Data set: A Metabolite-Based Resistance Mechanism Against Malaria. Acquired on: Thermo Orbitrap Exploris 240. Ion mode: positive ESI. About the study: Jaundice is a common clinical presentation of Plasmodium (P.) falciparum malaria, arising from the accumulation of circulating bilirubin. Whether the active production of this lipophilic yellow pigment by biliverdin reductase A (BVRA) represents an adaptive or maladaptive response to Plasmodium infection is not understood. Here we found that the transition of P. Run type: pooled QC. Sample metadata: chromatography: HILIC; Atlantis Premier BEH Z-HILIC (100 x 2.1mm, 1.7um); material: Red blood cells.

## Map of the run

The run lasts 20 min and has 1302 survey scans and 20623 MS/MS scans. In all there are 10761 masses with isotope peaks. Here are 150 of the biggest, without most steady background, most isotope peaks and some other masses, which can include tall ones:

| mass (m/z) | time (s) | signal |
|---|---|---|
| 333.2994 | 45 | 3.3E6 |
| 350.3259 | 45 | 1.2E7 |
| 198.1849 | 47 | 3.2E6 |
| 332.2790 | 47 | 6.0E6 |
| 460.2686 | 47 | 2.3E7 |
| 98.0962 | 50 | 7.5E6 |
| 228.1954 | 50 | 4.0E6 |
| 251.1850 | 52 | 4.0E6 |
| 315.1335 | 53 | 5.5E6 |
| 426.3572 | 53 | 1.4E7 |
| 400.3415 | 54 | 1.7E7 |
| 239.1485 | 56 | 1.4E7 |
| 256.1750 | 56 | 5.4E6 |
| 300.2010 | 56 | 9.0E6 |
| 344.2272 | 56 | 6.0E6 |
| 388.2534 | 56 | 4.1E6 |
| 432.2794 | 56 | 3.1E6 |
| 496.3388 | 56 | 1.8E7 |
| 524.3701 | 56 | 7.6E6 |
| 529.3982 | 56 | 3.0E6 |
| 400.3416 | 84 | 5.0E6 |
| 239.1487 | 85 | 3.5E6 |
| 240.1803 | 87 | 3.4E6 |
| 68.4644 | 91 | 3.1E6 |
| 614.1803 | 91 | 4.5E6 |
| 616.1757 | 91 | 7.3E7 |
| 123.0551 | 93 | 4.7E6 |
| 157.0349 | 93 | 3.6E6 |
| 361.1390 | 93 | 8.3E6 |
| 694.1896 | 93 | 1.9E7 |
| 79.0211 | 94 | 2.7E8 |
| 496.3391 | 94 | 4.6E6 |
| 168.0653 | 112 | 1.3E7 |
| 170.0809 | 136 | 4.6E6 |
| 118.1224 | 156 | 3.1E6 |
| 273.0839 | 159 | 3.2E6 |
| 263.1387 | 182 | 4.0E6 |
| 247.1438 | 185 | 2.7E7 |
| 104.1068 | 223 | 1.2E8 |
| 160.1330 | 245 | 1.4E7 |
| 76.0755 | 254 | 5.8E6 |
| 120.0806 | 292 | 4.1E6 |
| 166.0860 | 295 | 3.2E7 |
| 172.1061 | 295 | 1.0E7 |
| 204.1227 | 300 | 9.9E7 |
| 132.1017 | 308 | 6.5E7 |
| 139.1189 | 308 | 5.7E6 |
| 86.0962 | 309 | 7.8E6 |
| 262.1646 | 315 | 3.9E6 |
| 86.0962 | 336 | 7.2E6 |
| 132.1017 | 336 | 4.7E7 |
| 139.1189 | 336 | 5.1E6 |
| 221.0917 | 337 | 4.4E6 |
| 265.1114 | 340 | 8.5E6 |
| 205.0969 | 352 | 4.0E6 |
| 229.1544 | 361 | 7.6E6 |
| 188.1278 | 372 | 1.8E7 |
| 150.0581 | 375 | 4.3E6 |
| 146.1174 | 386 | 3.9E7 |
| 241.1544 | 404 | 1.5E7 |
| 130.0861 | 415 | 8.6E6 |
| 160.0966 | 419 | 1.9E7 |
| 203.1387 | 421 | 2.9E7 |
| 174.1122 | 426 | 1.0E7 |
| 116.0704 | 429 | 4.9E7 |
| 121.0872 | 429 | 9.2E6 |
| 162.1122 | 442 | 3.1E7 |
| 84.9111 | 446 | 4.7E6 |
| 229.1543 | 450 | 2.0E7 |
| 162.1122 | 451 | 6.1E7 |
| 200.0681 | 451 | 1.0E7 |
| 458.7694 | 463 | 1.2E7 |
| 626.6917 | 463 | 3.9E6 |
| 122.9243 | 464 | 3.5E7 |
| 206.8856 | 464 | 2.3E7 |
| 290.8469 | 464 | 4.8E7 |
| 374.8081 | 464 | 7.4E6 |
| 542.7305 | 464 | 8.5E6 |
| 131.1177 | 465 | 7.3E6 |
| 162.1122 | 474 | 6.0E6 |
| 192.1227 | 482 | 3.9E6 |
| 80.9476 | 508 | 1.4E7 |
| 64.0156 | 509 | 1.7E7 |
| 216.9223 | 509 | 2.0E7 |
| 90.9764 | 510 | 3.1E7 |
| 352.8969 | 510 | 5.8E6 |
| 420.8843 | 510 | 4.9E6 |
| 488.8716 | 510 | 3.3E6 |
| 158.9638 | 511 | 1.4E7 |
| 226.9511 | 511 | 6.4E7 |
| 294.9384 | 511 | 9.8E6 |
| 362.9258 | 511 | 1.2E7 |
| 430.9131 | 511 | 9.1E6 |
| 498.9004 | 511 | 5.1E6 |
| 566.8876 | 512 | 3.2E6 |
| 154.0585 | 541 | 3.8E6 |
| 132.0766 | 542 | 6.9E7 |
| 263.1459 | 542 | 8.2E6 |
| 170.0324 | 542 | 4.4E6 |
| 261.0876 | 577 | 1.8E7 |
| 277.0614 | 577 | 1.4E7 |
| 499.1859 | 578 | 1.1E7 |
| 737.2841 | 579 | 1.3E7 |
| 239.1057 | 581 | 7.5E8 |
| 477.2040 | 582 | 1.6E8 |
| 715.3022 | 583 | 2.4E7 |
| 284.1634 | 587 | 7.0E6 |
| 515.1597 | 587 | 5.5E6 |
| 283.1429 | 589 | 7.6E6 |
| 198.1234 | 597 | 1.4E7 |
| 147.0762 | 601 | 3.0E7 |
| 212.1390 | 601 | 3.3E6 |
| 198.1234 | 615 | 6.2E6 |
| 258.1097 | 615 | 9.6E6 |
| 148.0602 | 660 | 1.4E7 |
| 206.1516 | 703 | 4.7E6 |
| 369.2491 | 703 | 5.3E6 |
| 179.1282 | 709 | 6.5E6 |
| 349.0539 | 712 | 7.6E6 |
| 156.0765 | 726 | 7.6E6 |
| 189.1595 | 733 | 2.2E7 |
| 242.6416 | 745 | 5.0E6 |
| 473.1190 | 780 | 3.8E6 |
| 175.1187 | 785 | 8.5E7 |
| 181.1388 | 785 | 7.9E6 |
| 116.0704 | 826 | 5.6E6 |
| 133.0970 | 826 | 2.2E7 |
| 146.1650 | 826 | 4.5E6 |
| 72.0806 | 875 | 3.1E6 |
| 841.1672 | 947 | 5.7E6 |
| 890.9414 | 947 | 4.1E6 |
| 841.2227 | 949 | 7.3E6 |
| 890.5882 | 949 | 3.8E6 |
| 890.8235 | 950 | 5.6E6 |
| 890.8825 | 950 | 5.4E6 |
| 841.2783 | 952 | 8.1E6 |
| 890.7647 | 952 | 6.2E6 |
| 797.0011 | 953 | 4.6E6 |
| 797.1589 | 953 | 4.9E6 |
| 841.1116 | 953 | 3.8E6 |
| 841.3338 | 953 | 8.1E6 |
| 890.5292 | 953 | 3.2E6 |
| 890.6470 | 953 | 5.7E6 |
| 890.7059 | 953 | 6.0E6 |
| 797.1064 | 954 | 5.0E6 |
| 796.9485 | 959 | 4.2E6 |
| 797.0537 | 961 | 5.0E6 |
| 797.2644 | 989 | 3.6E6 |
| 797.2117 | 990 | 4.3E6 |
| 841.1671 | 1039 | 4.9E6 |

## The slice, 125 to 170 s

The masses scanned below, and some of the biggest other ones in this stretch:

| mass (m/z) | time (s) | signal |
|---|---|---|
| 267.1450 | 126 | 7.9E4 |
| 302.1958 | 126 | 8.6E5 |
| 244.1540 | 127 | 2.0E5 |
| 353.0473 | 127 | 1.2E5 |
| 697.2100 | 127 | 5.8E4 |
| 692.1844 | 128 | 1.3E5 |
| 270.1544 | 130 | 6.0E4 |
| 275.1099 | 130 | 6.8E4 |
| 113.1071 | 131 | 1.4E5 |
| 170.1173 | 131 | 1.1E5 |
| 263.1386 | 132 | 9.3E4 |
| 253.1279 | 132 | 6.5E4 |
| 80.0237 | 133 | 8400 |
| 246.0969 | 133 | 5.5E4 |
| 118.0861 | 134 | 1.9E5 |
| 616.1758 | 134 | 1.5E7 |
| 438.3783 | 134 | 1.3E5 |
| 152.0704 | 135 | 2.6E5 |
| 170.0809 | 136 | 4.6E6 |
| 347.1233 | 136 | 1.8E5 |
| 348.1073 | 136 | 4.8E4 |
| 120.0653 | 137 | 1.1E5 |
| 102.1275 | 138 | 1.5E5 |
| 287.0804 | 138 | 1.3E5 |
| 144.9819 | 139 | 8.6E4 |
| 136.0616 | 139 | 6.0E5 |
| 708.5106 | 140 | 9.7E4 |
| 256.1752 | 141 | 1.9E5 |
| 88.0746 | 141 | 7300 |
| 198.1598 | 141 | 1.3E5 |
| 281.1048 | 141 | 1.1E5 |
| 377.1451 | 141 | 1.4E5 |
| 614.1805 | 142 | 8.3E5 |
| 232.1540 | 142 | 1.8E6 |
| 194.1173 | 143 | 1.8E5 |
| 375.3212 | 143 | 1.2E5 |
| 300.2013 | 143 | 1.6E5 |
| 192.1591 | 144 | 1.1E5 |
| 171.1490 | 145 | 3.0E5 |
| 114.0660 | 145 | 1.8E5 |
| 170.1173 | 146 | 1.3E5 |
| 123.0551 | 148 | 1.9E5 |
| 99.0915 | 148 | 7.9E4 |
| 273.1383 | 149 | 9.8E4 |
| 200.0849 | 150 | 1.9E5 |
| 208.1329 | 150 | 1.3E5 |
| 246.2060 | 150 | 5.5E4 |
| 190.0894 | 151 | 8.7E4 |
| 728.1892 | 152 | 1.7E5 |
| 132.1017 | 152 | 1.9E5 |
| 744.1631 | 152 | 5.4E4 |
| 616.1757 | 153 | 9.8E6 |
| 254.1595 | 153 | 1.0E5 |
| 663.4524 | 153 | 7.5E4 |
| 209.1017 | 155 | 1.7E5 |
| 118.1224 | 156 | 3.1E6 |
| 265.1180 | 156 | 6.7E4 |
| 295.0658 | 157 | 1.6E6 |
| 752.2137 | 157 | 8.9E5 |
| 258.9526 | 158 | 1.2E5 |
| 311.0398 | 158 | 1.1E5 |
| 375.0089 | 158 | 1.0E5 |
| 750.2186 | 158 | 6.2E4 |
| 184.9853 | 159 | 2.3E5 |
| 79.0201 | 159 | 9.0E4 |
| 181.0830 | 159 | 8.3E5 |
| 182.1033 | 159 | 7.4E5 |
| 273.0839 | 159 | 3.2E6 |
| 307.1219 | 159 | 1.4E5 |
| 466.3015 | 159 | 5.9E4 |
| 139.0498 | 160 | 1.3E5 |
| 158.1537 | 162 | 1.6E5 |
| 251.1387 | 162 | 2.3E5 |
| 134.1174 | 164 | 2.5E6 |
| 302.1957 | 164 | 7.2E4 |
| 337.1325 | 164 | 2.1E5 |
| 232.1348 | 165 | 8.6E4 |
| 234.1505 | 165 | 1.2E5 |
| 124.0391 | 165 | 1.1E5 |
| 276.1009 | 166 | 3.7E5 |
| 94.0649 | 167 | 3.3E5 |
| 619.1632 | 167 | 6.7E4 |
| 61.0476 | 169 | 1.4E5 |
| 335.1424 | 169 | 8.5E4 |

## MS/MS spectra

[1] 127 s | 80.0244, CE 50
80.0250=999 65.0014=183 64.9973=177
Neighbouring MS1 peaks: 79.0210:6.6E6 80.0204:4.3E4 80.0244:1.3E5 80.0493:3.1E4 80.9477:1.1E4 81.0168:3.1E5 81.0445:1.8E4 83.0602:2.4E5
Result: Ion formula C2H7OS+; adduct and structure open. The selected precursor is its M+1 isotope peak.

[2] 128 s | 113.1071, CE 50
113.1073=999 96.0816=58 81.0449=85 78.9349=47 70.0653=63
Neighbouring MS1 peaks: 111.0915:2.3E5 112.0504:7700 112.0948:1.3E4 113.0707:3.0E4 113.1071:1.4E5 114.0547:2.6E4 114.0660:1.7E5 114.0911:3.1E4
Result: C6H13N2+; most likely C6H12N2 as [M+H]+. No structure assigned.

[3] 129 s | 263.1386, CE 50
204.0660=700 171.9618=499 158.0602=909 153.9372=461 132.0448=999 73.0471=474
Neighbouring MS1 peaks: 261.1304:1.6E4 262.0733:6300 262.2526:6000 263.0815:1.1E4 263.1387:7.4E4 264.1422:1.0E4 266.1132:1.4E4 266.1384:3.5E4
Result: Ion formula probably C14H19N2O3+. Estimated probability 0.52.
Assigned peaks: 132.0448 = C8H6NO+ (loss of C6H13NO2); 158.0602 = C10H8NO+ (loss of C4H11NO2); 204.0660 = C11H10NO3+ (loss of C3H9N)

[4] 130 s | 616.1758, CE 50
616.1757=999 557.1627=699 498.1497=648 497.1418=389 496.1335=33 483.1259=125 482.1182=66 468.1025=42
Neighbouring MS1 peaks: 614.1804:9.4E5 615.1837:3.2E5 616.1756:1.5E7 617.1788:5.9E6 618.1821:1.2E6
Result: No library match. Candidate ion formulas, none certain: C24H36NNaO14P+, score 0.26.

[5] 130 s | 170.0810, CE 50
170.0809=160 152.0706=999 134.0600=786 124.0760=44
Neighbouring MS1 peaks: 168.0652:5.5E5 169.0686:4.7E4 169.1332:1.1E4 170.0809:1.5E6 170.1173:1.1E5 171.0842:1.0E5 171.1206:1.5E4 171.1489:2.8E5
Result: Likely pyridoxine, Cc1ncc(CO)c(CO)c1O (C8H11NO3, [M+H]+). Estimated probability 0.90. Likely class: Pyridines and derivatives.
Candidates for C8H11NO3 [M+H]+, with the chance of each: 0.90 pyridoxine, Cc1ncc(CO)c(CO)c1O; 0.10 other
Assigned peaks: 124.0760 = C7H10NO+ (loss of CH2O2); 134.0600 = C8H8NO+ (loss of 2 H2O); 152.0706 = C8H10NO2+ (loss of H2O); 170.0809 = C8H12NO3+ precursor

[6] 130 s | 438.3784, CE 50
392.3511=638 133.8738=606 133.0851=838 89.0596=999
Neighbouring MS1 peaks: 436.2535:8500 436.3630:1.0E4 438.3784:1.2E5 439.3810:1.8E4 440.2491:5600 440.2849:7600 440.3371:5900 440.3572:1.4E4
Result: Ion formula probably C23H52NO6+. Estimated probability 0.56.

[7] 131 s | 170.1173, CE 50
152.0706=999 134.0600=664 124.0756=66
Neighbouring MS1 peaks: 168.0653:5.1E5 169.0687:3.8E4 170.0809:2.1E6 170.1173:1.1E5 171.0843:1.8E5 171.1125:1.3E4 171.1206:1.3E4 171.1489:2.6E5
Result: Ion formula probably C9H16NO2+. A better scan would help confirm this. Some main peaks are unassigned, so the spectrum may be mixed. The spectrum may be mixed.

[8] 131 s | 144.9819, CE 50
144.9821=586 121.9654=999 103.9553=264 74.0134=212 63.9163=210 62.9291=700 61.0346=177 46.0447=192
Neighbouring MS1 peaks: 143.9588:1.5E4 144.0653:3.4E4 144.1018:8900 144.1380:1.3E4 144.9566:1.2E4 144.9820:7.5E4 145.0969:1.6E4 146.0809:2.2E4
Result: Reads as inorganic or metal-containing ion. Estimated probability 0.80.

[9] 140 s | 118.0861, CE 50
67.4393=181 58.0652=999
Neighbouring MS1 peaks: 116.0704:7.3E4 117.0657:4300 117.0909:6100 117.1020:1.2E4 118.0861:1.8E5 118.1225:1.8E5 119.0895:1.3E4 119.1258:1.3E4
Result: Ion formula C5H12NO2+; adduct and structure open. A better scan would help confirm this. Estimated probability 0.98. The spectrum may be mixed.
Assigned peaks: 58.0652 = C3H8N+ (loss of C2H4O2)

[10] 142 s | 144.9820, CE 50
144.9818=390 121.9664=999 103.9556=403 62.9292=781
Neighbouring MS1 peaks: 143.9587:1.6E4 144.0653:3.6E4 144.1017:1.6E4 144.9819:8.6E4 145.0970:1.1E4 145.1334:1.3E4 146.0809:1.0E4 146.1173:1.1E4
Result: Reads as inorganic or metal-containing ion. A better scan would help confirm this. Estimated probability 0.78.

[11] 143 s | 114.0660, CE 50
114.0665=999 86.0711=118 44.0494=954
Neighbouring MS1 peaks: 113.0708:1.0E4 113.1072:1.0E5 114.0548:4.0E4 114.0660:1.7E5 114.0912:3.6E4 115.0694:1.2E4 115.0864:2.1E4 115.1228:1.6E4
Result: Likely Creatinine, CN1CC(=O)NC1=N (C4H7N3O, [M+H]+). Estimated probability 0.85.
Candidates for C4H7N3O [M+H]+, with the chance of each: 0.85 Creatinine, CN1CC(=O)NC1=N; 0.15 other
Assigned peaks: 44.0494 = C2H6N+ (loss of C2H2N2O); 86.0711 = C3H8N3+ (loss of CO); 114.0665 = C4H8N3O+ precursor

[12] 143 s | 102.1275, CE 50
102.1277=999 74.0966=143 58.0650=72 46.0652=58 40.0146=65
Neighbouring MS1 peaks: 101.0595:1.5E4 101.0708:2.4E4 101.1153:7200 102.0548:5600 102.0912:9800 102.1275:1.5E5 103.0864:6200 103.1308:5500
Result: C6H16N+; most likely C6H15N as [M+H]+. No structure assigned. Estimated probability 0.83. Likely class: Organonitrogen compounds.
Candidates for C6H15N [M+H]+, with the chance of each: 0.41 Triethylamine, CCN(CC)CC; 0.21 hexylamine, CCCCCCN; 0.04 methanidyl(pentan-2-yl)azanium, [CH2-][NH2+]C(C)CCC; 0.34 other
Assigned peaks: 46.0652 = C2H8N+ (loss of C4H8); 58.0650 = C3H8N+ (loss of C3H8); 74.0966 = C4H12N+ (loss of C2H4); 102.1277 = C6H16N+ precursor

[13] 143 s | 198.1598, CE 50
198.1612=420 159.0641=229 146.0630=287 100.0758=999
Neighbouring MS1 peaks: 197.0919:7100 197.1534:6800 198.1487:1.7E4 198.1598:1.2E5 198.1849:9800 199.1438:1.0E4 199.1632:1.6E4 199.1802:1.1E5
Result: Ion formula probably C10H20N3O+. Estimated probability 0.65.
Candidates for C10H21N3O2 [M+H-H2O]+, with the chance of each: 0.10 Diethylcarbamazine N-oxide, CCN(CC)C(=O)N1CC[N+](C)([O-])CC1; 0.90 other
Assigned peaks: 100.0758 = C5H10NO+ (loss of C5H10N2); 198.1612 = C10H20N3O+ precursor

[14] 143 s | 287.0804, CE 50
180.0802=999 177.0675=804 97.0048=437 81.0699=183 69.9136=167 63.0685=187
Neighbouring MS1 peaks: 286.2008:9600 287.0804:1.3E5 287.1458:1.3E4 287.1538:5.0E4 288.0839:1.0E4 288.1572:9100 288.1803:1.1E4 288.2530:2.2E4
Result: Ion formula probably C9H21O6P2+. A better scan would help confirm this. Estimated probability 0.81.
Assigned peaks: 81.0699 = C6H9+; 97.0048 = CH6O3P+ (loss of C8H15O3P); 177.0675 = C7H14O3P+ (loss of C2H7O3P)

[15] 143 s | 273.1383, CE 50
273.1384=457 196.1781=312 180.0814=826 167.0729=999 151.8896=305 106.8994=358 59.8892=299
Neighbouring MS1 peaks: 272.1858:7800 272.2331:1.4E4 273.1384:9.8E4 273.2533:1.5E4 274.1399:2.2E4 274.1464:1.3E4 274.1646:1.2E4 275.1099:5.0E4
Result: Ion formula C19H17N2+; adduct and structure open. A better scan would help confirm this. Estimated probability 0.97.
Candidates for C19H16N2 [M+H]+, with the chance of each: 0.07 9-(2-pyridin-2-ylethyl)carbazole, c1ccc(CCn2c3ccccc3c3ccccc32)nc1; 0.05 9-(2-pyridin-4-ylethyl)carbazole, c1ccc2c(c1)c1ccccc1n2CCc1ccncc1; 0.88 other
Assigned peaks: 167.0729 = C12H9N+•; 180.0814 = C13H10N+ (loss of C6H7N); 273.1384 = C19H17N2+ precursor

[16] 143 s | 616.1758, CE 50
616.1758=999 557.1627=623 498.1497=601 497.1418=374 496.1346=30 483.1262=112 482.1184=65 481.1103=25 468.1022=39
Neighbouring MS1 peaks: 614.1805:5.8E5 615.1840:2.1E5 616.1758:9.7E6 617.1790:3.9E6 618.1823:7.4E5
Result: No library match. Candidate ion formulas, none certain: C28H30N3O13+, score 0.21.

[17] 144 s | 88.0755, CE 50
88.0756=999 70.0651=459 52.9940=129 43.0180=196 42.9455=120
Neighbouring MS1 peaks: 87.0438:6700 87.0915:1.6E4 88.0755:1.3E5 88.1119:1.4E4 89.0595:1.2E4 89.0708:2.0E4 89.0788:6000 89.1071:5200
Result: C4H10NO+; most likely C4H9NO as [M+H]+. No structure assigned. Estimated probability 0.83.
Candidates for C4H9NO [M+H]+, with the chance of each: 0.32 2-(1-Aziridinyl)ethanol, OCCN1CC1; 0.05 3-aminobut-3-en-2-ol, C=C(N)C(C)O; 0.04 (1-methylaziridin-2-yl)methanol, CN1CC1CO; 0.59 other
Assigned peaks: 43.0180 = C2H3O+ (loss of C2H7N); 70.0651 = C4H8N+ (loss of H2O); 88.0756 = C4H10NO+ precursor

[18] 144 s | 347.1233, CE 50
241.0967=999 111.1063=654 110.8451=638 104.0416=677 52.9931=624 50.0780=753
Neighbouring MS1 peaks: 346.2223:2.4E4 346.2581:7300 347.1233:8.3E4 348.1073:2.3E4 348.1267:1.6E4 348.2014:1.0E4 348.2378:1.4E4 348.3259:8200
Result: Ion formula probably C17H19N2O6+. Some main peaks are unassigned, so the spectrum may be mixed.

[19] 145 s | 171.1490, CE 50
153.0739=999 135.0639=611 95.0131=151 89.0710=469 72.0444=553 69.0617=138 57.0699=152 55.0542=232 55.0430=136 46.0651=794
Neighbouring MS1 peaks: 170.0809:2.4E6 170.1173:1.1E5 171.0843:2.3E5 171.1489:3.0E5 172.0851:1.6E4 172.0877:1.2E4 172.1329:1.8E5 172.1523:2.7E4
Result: Ion formula C9H19N2O+; adduct and structure open. Estimated probability 0.98.
Assigned peaks: 46.0651 = C2H8N+ (loss of C7H11NO); 55.0542 = C4H7+ (loss of C5H12N2O); 57.0699 = C4H9+ (loss of C5H10N2O); 72.0444 = C3H6NO+ (loss of C6H13N); 89.0710 = C3H9N2O+ (loss of C6H10)

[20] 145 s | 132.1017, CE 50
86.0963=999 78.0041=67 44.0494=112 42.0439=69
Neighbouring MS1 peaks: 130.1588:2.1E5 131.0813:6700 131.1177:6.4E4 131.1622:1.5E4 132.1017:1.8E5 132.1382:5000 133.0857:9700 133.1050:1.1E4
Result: C6H14NO2+; most likely C6H13NO2 as [M+H]+. No structure assigned. Estimated probability 0.86. Likely class: Carboxylic acids and derivatives.
Candidates for C6H13NO2 [M+H]+, with the chance of each: 0.34 Leucine, CC(C)CC(N)C(=O)O; 0.66 other
Assigned peaks: 44.0494 = C2H6N+ (loss of C4H8O2); 86.0963 = C5H12N+ (loss of CH2O2)

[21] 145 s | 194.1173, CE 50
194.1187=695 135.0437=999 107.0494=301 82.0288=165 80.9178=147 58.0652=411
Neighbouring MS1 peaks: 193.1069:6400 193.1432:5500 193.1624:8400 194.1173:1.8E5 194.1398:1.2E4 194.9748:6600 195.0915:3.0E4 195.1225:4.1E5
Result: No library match. No confident formula. Mass differences fit C3H9N to 135.0437. Fragments with one fitting formula: 107.0494 C7H7O+, 82.0288 C4H4NO+, 58.0652 C3H8N+.

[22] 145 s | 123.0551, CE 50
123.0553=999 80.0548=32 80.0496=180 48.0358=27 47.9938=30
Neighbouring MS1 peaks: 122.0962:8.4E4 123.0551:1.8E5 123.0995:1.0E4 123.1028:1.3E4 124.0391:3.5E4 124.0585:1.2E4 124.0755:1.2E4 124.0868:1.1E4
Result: C6H7N2O+; most likely C6H6N2O as [M+H]+. No structure assigned. Estimated probability 0.83.
Candidates for C6H6N2O [M+H]+, with the chance of each: 0.43 Nicotinamide, NC(=O)c1cccnc1; 0.08 Isonicotinamide, NC(=O)c1ccncc1; 0.04 4H-pyrrolo[1,2-e][1,2,5]oxadiazine, C1=NOc2cccn2C1; 0.45 other
Assigned peaks: 80.0496 = C5H6N+ (loss of HNCO); 123.0553 = C6H7N2O+ precursor

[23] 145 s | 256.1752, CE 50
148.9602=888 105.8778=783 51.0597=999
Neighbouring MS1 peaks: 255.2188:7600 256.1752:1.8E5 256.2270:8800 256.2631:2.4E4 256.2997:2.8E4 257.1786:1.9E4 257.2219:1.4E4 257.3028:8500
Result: Ion formula C10H26NO6+; adduct and structure open. This ion alone may not settle the call. Some main peaks are unassigned, so the spectrum may be mixed.

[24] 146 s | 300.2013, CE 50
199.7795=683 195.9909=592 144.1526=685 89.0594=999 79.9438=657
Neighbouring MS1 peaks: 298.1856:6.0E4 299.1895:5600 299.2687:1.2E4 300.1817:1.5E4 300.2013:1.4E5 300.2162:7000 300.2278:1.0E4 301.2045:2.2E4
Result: Ion formula probably C12H30NO7+. This ion alone may not settle the call. Some main peaks are unassigned, so the spectrum may be mixed.

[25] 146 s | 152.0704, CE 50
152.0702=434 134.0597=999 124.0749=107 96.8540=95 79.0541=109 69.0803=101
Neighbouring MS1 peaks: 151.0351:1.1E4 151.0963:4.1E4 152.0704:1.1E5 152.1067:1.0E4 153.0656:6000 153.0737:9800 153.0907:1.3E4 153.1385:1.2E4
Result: This mass peaks at the same time as that of scan 5, and the two masses fit one molecule, C8H11NO3, as [M+H]+ there and [M+H-H2O]+ here. So this ion is probably C8H10NO2+.
Assigned peaks: 79.0541 = C6H7+ (loss of C2H3NO2); 124.0749 = C7H10NO+ (loss of CO); 134.0597 = C8H8NO+ (loss of H2O); 152.0702 = C8H10NO2+ precursor

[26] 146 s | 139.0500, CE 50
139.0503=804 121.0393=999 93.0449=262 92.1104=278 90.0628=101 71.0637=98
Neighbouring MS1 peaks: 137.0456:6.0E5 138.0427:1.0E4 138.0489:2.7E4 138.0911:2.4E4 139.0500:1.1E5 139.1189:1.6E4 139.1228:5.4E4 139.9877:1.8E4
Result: C6H7N2O2+; most likely C6H6N2O2 as [M+H]+. No structure assigned. Estimated probability 0.87.
Candidates for C6H6N2O2 [M+H]+, with the chance of each: 0.43 Urocanic acid, O=C(O)C=Cc1cnc[nH]1; 0.04 2-aminonicotinic acid, Nc1ncccc1C(=O)O; 0.03 4-aminonicotinic acid, Nc1ccncc1C(=O)O; 0.50 other
Assigned peaks: 93.0449 = C5H5N2+ (loss of CH2O2); 121.0393 = C6H5N2O+ (loss of H2O); 139.0503 = C6H7N2O2+ precursor

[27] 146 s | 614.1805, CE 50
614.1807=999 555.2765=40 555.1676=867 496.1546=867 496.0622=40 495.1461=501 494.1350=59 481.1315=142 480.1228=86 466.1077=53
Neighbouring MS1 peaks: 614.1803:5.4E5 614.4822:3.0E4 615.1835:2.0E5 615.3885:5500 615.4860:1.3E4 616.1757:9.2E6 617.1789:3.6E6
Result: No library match. Candidate ion formulas, none certain: C37H28NO8+, score 0.27.

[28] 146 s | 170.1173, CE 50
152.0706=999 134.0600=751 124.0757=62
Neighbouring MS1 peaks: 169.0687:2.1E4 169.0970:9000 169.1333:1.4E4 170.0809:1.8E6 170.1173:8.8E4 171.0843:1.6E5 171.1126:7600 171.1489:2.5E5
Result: Ion formula probably C9H16NO2+. A better scan would help confirm this. Some main peaks are unassigned, so the spectrum may be mixed. The spectrum may be mixed.

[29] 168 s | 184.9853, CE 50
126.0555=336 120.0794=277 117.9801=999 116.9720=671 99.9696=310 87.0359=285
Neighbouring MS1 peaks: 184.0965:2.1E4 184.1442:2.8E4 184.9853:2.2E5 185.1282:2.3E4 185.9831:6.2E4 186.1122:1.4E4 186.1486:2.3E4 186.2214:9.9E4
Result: Reads as inorganic or metal-containing ion. A better scan would help confirm this. Estimated probability 0.78.

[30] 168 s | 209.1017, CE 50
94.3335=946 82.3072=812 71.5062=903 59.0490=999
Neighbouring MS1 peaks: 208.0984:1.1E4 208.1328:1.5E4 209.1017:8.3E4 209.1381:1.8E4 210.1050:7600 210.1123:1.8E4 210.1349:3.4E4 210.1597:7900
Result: Ion formula C8H17O6+; adduct and structure open. A better scan would help confirm this. Some main peaks are unassigned, so the spectrum may be mixed.

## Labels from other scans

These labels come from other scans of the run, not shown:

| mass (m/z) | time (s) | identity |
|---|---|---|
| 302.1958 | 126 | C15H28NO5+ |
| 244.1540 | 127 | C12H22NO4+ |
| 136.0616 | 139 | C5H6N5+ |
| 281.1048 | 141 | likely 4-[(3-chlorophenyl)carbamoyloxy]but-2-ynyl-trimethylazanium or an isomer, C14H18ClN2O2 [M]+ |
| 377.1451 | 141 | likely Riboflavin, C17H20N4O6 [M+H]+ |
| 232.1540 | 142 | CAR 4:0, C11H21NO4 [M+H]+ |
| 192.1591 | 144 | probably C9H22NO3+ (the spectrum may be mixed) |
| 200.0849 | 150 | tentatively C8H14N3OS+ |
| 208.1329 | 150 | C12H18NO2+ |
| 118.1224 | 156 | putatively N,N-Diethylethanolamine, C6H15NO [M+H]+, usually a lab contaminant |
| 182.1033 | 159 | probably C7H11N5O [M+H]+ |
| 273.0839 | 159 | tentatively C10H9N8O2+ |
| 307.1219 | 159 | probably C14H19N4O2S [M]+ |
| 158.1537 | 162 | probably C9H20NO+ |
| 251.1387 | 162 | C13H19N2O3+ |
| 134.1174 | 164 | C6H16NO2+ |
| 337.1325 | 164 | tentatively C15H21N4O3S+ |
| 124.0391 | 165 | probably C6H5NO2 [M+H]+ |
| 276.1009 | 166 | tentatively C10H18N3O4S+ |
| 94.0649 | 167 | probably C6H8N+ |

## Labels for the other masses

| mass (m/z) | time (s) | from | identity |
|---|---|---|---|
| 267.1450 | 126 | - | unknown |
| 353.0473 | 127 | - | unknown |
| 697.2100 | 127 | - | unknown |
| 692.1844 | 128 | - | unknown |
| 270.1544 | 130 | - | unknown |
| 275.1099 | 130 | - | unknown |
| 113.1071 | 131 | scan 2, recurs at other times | probably C6H12N2 [M+H]+ (perhaps background, or a peak's tail) |
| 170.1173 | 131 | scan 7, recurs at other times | tentatively C9H16NO2+ (the spectrum may be mixed) (perhaps background, or a peak's tail) |
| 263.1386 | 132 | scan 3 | tentatively C14H19N2O3+ |
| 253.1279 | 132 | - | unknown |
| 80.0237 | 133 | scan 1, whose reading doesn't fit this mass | unknown |
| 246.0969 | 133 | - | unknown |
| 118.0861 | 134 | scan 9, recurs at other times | probably C5H12NO2+ (the spectrum may be mixed) (perhaps background, or a peak's tail) |
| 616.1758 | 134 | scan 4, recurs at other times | unknown (perhaps background, or a peak's tail) |
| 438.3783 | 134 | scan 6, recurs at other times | tentatively C23H52NO6+ (perhaps background, or a peak's tail) |
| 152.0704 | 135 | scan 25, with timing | probably [M+H-H2O]+ of the molecule that gives 170.0809 (likely pyridoxine) |
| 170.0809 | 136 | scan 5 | likely pyridoxine, C8H11NO3 [M+H]+ |
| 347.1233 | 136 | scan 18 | tentatively C17H19N2O6+ (the spectrum may be mixed) |
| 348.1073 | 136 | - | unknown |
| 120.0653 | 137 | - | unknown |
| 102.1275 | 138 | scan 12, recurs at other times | probably C6H15N [M+H]+ (perhaps background, or a peak's tail) |
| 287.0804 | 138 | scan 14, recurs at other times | tentatively C9H21O6P2+ (perhaps background, or a peak's tail) |
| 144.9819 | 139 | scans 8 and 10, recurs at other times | probably an inorganic or metal-containing ion (perhaps background, or a peak's tail) |
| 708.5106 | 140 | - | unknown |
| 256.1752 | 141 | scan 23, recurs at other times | probably C10H26NO6+ (the spectrum may be mixed) (perhaps background, or a peak's tail) |
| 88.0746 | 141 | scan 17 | probably C4H9NO [M+H]+ |
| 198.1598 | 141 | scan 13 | tentatively C10H20N3O+ |
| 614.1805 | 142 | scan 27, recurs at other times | unknown (perhaps background, or a peak's tail) |
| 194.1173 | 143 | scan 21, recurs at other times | unknown (perhaps background, or a peak's tail) |
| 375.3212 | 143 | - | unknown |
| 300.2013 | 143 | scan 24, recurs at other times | tentatively C12H30NO7+ (the spectrum may be mixed) (perhaps background, or a peak's tail) |
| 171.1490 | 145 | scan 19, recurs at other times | C9H19N2O+ (perhaps background, or a peak's tail) |
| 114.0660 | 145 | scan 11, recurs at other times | likely Creatinine, C4H7N3O [M+H]+ (perhaps background, or a peak's tail) |
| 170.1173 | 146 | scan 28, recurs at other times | tentatively C9H16NO2+ (the spectrum may be mixed) (perhaps background, or a peak's tail) |
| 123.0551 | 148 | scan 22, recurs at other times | probably C6H6N2O [M+H]+ (perhaps background, or a peak's tail) |
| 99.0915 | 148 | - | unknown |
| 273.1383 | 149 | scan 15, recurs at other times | probably C19H17N2+ (perhaps background, or a peak's tail) |
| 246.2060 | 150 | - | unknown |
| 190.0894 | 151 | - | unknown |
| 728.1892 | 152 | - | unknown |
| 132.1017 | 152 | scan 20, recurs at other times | probably C6H13NO2 [M+H]+ (perhaps background, or a peak's tail) |
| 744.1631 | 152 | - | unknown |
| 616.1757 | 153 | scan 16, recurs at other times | unknown (perhaps background, or a peak's tail) |
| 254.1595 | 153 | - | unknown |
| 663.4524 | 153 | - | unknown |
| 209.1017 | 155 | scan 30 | probably C8H17O6+ (the spectrum may be mixed) |
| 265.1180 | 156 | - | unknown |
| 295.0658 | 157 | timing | probably [M+Na]+ of the molecule that gives 273.0839 (tentatively C10H8N8O2) |
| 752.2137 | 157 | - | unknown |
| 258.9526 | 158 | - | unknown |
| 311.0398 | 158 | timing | probably [M+K]+ of the molecule that gives 273.0839 (tentatively C10H8N8O2) |
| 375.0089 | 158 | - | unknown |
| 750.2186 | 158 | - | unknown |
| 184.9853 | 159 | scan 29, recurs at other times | probably an inorganic or metal-containing ion (perhaps background, or a peak's tail) |
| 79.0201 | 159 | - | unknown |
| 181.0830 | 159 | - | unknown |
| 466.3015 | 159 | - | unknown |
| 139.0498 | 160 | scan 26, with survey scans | probably an isotope peak of 137.0456, and not the ion that its scan alone suggests |
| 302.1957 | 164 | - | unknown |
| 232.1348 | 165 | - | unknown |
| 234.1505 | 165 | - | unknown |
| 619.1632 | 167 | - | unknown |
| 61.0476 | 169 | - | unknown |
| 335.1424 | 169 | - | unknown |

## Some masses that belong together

- At 136 s, 2 masses probably come from one molecule, likely pyridoxine (C8H11NO3): 170.0809 [M+H]+ and 152.0704 [M+H-H2O]+.
- At 159 s, 3 masses probably come from one molecule, C10H8N8O2: 273.0839 [M+H]+, 295.0658 [M+Na]+ and 311.0398 [M+K]+.